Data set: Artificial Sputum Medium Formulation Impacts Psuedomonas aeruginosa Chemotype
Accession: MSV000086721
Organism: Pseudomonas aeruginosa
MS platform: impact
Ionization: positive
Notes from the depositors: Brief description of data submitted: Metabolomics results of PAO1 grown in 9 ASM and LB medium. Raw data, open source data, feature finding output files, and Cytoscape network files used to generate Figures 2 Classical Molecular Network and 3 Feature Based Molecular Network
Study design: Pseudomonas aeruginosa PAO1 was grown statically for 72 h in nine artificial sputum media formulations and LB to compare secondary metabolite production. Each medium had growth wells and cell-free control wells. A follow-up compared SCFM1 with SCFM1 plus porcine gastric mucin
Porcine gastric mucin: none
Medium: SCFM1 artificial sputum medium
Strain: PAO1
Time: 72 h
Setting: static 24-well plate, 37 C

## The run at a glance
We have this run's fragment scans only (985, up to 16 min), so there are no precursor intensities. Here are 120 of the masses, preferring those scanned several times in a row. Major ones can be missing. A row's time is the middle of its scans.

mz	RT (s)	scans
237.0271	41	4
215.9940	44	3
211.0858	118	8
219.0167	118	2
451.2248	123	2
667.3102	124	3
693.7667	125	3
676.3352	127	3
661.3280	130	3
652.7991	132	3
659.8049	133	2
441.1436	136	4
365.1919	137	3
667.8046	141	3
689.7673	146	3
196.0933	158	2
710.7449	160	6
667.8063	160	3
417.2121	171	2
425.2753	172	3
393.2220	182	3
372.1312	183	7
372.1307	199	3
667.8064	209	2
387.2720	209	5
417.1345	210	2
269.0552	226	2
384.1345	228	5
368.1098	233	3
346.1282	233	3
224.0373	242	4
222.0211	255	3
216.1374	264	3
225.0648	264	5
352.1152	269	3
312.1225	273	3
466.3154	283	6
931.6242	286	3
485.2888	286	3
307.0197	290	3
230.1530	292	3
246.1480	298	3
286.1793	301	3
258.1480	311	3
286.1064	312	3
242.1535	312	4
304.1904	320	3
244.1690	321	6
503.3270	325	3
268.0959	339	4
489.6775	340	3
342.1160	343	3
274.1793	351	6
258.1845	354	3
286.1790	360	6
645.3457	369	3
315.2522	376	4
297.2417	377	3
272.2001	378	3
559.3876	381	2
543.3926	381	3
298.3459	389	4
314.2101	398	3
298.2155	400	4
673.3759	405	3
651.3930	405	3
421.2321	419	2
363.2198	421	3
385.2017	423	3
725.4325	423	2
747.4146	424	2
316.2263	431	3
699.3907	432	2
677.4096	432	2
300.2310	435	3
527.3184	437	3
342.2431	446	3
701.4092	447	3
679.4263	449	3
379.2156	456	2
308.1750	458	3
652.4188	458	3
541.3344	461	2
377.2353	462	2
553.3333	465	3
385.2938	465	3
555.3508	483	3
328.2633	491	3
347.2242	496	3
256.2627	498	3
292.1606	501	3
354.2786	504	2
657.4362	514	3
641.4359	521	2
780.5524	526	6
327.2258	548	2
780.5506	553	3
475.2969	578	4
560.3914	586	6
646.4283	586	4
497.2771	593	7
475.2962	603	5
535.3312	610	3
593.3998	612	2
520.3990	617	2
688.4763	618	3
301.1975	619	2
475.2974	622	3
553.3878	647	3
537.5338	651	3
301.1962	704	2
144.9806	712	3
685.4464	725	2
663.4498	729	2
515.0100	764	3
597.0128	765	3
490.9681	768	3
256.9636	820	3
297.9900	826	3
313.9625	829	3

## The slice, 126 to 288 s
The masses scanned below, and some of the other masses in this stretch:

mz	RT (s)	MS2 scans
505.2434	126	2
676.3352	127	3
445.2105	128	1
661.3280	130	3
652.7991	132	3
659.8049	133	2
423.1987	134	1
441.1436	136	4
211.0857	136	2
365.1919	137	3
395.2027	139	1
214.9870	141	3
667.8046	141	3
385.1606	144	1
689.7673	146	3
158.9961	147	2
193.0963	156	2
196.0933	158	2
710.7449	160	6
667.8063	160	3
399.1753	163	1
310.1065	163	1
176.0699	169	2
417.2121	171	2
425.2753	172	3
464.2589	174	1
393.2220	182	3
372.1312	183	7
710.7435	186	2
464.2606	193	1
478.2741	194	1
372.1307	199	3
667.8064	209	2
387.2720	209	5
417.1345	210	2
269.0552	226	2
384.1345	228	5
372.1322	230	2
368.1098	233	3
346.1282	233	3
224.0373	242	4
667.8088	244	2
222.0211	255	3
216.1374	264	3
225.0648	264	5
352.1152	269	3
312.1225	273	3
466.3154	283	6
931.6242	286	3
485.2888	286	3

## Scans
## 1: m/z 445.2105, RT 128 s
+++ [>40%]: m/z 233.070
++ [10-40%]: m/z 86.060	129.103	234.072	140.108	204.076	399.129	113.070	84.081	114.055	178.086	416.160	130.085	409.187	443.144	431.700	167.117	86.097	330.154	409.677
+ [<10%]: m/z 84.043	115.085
By mass alone: 140.108 C8H14NO+, 129.103 C6H13N2O+, 115.085 C5H11N2O+, 114.055 C5H8NO2+, 113.070 C5H9N2O+, 86.097 C5H12N+, 86.060 C4H8NO+, 84.081 C5H10N+. Often a marker: 84.081 (lysine or pipecolate immonium); isomers are possible. Ranked ion formulas (unconfirmed): C27H29N2O4+, score 0.13. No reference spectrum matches.

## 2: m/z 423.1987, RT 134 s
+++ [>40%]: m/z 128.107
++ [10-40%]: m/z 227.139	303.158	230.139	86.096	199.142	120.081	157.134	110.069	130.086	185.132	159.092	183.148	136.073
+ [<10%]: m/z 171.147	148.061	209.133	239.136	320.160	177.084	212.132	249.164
By mass alone: 130.086 C6H12NO2+, 128.107 C7H14NO+, 120.081 C8H10N+, 86.096 C5H12N+. Often a marker: 120.081 (phenylalanine immonium), 86.096 (leucine or isoleucine immonium); isomers are possible. No formula scored well. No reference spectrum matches.

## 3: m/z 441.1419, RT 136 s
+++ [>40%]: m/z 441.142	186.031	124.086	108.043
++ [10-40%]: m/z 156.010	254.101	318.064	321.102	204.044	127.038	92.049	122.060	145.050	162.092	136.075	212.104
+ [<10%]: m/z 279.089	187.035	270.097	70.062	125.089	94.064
Likely Cc1cc(C)nc(NS(=O)(=O)c2ccc(NC3OC(CO)C(O)C(O)C3O)cc2)n1 (C18H24N4O7S, [M+H]+). Estimated probability 0.76. Likely class: Benzene and substituted derivatives.
Peaks:
- 441.142 C18H25N4O7S+ precursor
- 318.064 C12H16NO7S+ from *S(=O)(=O)c1ccc(NC2OC(CO)C(O)C(O)C2O)cc1
- 270.097 C12H16NO6+
- 254.101 C12H16NO5+ from *c1ccc(NC2OC(CO)C(O)C(O)C2O)cc1
- 186.031 C6H8N3O2S+ from *S(=O)(=O)Nc1nc(C)cc(C)n1
- 156.010 C6H6NO2S+
- 136.075 C8H10NO+
- 127.038 C6H7O3+
- 124.086 C6H10N3+ from *Nc1nc(C)cc(C)n1
- 122.060 C7H8NO+
- 108.043 C6H6NO+
- 94.064 C6H8N+
- 92.049 C6H6N+
Ranked candidates for C18H24N4O7S [M+H]+:
- Cc1cc(C)nc(NS(=O)(=O)c2ccc(NC3OC(CO)C(O)C(O)C3O)cc2)n1, p=0.76
- something else, p=0.24

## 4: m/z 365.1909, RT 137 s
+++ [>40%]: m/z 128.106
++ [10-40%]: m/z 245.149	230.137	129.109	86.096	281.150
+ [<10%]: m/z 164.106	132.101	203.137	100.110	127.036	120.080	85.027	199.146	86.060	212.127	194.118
Ion formula probably C15H29N2O8+. The call may need more than this one scan. Estimated probability 0.54.
Peaks:
- 281.150 C14H21N2O4+
- 245.149 C11H21N2O4+
- 230.137 C11H20NO4+
- 212.127 C11H18NO3+
- 203.137 C9H19N2O3+
- 194.118 C11H16NO2+
- 164.106 C10H14NO+
- 132.101 C6H14NO2+
- 128.106 C7H14NO+
- 120.080 C8H10N+
- 86.096 C5H12N+
- 86.060 C4H8NO+
- 85.027 C4H5O2+

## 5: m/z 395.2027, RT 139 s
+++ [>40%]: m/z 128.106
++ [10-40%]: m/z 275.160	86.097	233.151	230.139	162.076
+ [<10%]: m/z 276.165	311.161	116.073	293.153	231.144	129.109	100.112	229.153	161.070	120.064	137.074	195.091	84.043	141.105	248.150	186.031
Mass differences fit C6H10O5 to 233.151. By mass alone: 120.064 C4H10NO3+, 100.112 C6H14N+, 86.097 C5H12N+. Often a marker: 86.097 (leucine or isoleucine immonium); isomers are possible. No formula scored well. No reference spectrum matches.

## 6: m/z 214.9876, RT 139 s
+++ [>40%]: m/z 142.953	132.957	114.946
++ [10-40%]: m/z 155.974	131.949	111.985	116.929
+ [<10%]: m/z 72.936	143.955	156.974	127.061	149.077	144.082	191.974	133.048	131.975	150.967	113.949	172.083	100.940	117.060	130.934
Reads as inorganic or metal-containing ion. Estimated probability 0.80.

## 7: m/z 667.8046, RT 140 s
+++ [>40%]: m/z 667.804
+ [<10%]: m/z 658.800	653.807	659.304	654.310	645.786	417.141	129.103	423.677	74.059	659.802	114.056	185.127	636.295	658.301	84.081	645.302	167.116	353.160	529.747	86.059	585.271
By mass alone: 129.103 C6H13N2O+, 86.059 C4H8NO+, 84.081 C5H10N+, 74.059 C3H8NO+. Often a marker: 84.081 (lysine or pipecolate immonium); isomers are possible. No formula scored well. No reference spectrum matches.

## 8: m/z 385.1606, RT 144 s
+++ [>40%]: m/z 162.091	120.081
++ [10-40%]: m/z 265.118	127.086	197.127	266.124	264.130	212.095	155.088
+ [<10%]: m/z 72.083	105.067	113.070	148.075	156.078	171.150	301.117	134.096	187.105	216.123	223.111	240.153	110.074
By mass alone: 134.096 C9H12N+, 120.081 C8H10N+. Often a marker: 120.081 (phenylalanine immonium); isomers are possible. No formula scored well. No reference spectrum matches.

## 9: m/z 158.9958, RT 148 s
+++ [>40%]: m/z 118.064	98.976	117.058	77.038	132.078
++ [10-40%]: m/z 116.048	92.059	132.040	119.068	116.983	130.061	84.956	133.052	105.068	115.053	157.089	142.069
Reads as iron adduct ion (FeC2H7N4O+). A better scan would help confirm this. Estimated probability 0.74.

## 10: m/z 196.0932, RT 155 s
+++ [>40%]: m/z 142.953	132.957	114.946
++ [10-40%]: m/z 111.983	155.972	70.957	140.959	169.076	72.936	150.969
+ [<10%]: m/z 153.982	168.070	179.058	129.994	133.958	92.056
The ion is C8H15NNaO3+. Another ion of the same compound would help confirm this. Some main peaks are unassigned, so the spectrum may be mixed.

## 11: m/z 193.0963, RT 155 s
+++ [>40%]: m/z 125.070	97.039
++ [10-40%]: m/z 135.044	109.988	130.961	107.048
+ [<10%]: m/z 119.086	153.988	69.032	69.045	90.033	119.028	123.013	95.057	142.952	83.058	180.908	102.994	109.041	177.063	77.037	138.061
Ion C10H13N2O2+, likely [M+H]+ of C10H12N2O2; structure open. A better scan would help confirm this. Estimated probability 0.79.
Peaks:
- 135.044 C8H7O2+
- 125.070 C6H9N2O+
- 119.086 C9H11+
- 107.048 C7H7O+
- 97.039 C4H5N2O+
- 90.033 C6H4N+
- 69.045 C3H5N2+

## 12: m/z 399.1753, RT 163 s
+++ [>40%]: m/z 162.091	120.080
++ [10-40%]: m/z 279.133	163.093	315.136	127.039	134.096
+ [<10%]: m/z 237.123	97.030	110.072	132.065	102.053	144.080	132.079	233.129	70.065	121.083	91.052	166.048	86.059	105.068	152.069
Ion C18H27N2O8+, likely [M+H]+ of C18H26N2O8; structure open. Estimated probability 0.87.
Peaks:
- 279.133 C14H19N2O4+
- 237.123 C12H17N2O3+
- 233.129 C13H17N2O2+
- 166.048 C8H8NO3+
- 162.091 C10H12NO+
- 152.069 C8H10NO2+
- 144.080 C10H10N+
- 134.096 C9H12N+
- 132.079 C9H10N+
- 132.065 C5H10NO3+
- 127.039 C6H7O3+
- 120.080 C8H10N+
- 86.059 C4H8NO+
- 70.065 C4H8N+

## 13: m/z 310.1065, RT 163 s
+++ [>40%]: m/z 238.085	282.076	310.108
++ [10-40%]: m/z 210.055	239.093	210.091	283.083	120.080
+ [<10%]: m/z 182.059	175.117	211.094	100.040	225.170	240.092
Ion formula probably C18H16NO4+. Estimated probability 0.58.
Peaks:
- 310.108 C18H16NO4+ precursor
- 283.083 C16H13NO4+•
- 282.076 C16H12NO4+
- 239.093 C15H13NO2+•
- 238.085 C15H12NO2+
- 210.091 C14H12NO+
- 210.055 C13H8NO2+
- 182.059 C12H8NO+
- 120.080 C8H10N+
- 100.040 C4H6NO2+

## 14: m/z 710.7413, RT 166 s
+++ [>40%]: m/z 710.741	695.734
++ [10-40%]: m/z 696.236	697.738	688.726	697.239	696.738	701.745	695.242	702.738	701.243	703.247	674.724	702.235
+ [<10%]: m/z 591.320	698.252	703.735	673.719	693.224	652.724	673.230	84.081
Mass differences fit 2 H2O to 674.724. By mass alone: 84.081 C5H10N+. No formula scored well. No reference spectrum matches.

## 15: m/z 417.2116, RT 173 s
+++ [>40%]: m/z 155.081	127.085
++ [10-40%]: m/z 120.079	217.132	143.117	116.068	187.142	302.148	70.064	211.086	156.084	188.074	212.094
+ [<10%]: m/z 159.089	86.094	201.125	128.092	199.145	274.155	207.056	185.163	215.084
Ion formula probably C21H29N4O5+. Estimated probability 0.67.
Peaks:
- 302.148 C16H20N3O3+
- 274.155 C15H20N3O2+
- 217.132 C13H17N2O+
- 215.084 C17H11+
- 212.094 C13H12N2O+•
- 211.086 C13H11N2O+
- 199.145 C10H19N2O2+
- 187.142 C9H19N2O2+
- 185.163 C10H21N2O+
- 155.081 C7H11N2O2+
- 143.117 C7H15N2O+
- 127.085 C6H11N2O+
- 70.064 C4H8N+
Ranked candidates for C21H28N4O5 [M+H]+:
- NC(Cc1ccccc1)C(=O)N1CCCC1C(=O)NCC(=O)N1CCCC1C(=O)O, p=0.11
- NCC(=O)N1CCCC1C(=O)NC(Cc1ccccc1)C(=O)N1CCCC1C(=O)O (in silico), p=0.06
- something else, p=0.83

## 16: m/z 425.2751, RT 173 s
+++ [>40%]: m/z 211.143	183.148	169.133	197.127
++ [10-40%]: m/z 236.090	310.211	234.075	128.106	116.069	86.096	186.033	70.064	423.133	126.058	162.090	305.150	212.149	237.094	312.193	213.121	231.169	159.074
Ion C21H37N4O5+, likely [M+H]+ of C21H36N4O5; structure open. A better scan would help confirm this. Estimated probability 0.90.
Peaks:
- 310.211 C16H28N3O3+
- 236.090 C12H14NO4+
- 231.169 C11H23N2O3+
- 213.121 C10H17N2O3+
- 211.143 C11H19N2O2+
- 197.127 C10H17N2O2+
- 183.148 C10H19N2O+
- 169.133 C9H17N2O+
- 162.090 C10H12NO+
- 128.106 C7H14NO+
- 86.096 C5H12N+
Ranked candidates for C21H36N4O5 [M+H]+:
- CC(C)CC(N)C(=O)N1CCCC1C(=O)NC(C(=O)N1CCCC1C(=O)O)C(C)C (in silico), p=0.12
- CCC(C)C(N)C(=O)N1CCCC1C(=O)NC(C(=O)N1CCCC1C(=O)O)C(C)C (in silico), p=0.04
- something else, p=0.84

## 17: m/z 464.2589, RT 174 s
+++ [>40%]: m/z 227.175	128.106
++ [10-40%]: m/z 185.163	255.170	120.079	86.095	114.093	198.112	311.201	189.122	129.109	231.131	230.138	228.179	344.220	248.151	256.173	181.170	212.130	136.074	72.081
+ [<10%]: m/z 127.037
By mass alone: 86.095 C5H12N+, 72.081 C4H10N+. Often a marker: 86.095 (leucine or isoleucine immonium); isomers are possible. No formula scored well. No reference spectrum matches.

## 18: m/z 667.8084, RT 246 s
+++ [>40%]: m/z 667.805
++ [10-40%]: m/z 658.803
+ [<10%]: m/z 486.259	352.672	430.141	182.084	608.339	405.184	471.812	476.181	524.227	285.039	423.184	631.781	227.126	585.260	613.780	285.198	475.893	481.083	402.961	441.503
Mass differences fit 3 H2O to 613.780. No formula scored well. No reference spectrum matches.

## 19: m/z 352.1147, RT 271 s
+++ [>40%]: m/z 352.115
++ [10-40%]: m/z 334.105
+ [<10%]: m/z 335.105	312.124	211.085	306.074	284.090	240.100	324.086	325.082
The ion is C18H19NNaO5+. Estimated probability 0.96.
Peaks:
- 352.115 C18H19NNaO5+ precursor
- 334.105 C18H17NNaO4+
- 324.086 C16H15NNaO5+
- 312.124 C18H18NO4+
- 306.074 C16H13NNaO4+
- 211.085 C10H13NO4+•

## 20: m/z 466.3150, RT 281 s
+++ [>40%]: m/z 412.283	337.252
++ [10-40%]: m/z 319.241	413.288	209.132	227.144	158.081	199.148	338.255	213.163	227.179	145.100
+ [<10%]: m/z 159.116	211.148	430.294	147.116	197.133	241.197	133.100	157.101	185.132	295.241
Level 3: C26H43NO6 | [M+H]+ | glycocholic acid or isomer | CC(CCC(O)=NCC(=O)O)C1CCC2C3C(O)CC4CC(O)CCC4(C)C3CC(O)C12C The isomer glycohyocholic acid (CC(CCC(=O)NCC(=O)O)C1CCC2C3C(O)C(O)C4CC(O)CCC4(C)C3CCC12C) fits about as well.
Peaks:
- 430.294 C26H40NO4+
- 412.283 C26H38NO3+
- 337.252 C24H33O+
- 319.241 C24H31+
- 227.179 C17H23+
- 227.144 C16H19O+
- 213.163 C16H21+
- 211.148 C16H19+
- 209.132 C16H17+
- 199.148 C15H19+
- 197.133 C15H17+
- 185.132 C14H17+
- 159.116 C12H15+
- 158.081 C7H12NO3+
- 157.101 C12H13+
- 147.116 C11H15+
- 145.100 C11H13+
- 133.100 C10H13+

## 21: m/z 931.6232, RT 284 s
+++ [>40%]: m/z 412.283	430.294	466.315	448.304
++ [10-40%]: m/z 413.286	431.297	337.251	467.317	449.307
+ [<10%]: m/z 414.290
Appears at about the same time as scan 20, and the two masses fit one molecule, C26H43NO6, as [M+H]+ there and [2M+H]+ here. That would make the ion C52H87N2O12+.
Peaks:
- 466.315 C26H44NO6+
- 448.304 C26H42NO5+
- 430.294 C26H40NO4+
- 412.283 C26H38NO3+
- 337.251 C24H33O+

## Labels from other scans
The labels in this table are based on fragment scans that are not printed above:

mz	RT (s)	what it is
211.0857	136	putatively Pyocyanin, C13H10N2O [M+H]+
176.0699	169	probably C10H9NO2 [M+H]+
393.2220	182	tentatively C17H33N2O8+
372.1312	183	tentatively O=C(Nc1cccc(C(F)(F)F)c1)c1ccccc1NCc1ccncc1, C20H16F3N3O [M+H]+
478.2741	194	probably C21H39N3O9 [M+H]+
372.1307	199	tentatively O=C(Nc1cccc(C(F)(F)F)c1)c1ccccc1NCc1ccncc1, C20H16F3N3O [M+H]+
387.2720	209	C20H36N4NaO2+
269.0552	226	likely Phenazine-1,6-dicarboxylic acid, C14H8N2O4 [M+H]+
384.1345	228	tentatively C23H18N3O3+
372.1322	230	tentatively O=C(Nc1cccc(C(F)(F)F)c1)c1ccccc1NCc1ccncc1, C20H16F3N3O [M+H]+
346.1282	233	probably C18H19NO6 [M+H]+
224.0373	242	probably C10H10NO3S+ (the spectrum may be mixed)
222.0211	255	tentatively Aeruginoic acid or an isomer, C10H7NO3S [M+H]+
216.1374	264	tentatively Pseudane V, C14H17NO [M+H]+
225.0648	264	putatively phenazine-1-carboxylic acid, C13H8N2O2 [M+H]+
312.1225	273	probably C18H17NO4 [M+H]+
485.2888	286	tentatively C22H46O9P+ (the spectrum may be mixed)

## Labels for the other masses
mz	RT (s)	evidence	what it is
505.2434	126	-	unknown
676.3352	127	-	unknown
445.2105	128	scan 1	unknown
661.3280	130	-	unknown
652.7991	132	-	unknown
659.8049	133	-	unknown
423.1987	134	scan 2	unknown
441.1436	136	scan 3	likely Cc1cc(C)nc(NS(=O)(=O)c2ccc(NC3OC(CO)C(O)C(O)C3O)cc2)n1, C18H24N4O7S [M+H]+
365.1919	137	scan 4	tentatively C15H29N2O8+
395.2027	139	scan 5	unknown
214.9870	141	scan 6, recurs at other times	probably an inorganic or metal-containing ion (perhaps background, or a peak's tail)
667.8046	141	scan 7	unknown
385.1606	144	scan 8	unknown
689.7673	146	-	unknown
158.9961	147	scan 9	probably an iron adduct ion
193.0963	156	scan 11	probably C10H12N2O2 [M+H]+
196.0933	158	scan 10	probably C8H15NNaO3+ (the spectrum may be mixed)
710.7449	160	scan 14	unknown
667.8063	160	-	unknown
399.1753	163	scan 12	probably C18H26N2O8 [M+H]+
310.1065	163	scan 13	tentatively C18H16NO4+
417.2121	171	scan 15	tentatively C21H29N4O5+
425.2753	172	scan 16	probably C21H36N4O5 [M+H]+
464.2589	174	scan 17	unknown
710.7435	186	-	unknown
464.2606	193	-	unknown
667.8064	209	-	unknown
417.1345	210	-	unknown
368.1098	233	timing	probably [M+Na]+ of the molecule that gives 346.1282 (C18H19NO6)
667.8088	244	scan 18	unknown
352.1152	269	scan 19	C18H19NNaO5+
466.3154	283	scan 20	tentatively glycocholic acid or an isomer, C26H43NO6 [M+H]+
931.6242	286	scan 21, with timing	probably [2M+H]+ of the molecule that gives 466.3154 (tentatively glycocholic acid or an isomer)

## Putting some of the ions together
- At 233 s, 2 masses probably come from one molecule, C18H19NO6: 346.1282 [M+H]+ and 368.1098 [M+Na]+.
- At 283 s, 2 masses probably come from one molecule, tentatively glycocholic acid or an isomer (C26H43NO6): 466.3154 [M+H]+ and 931.6242 [2M+H]+.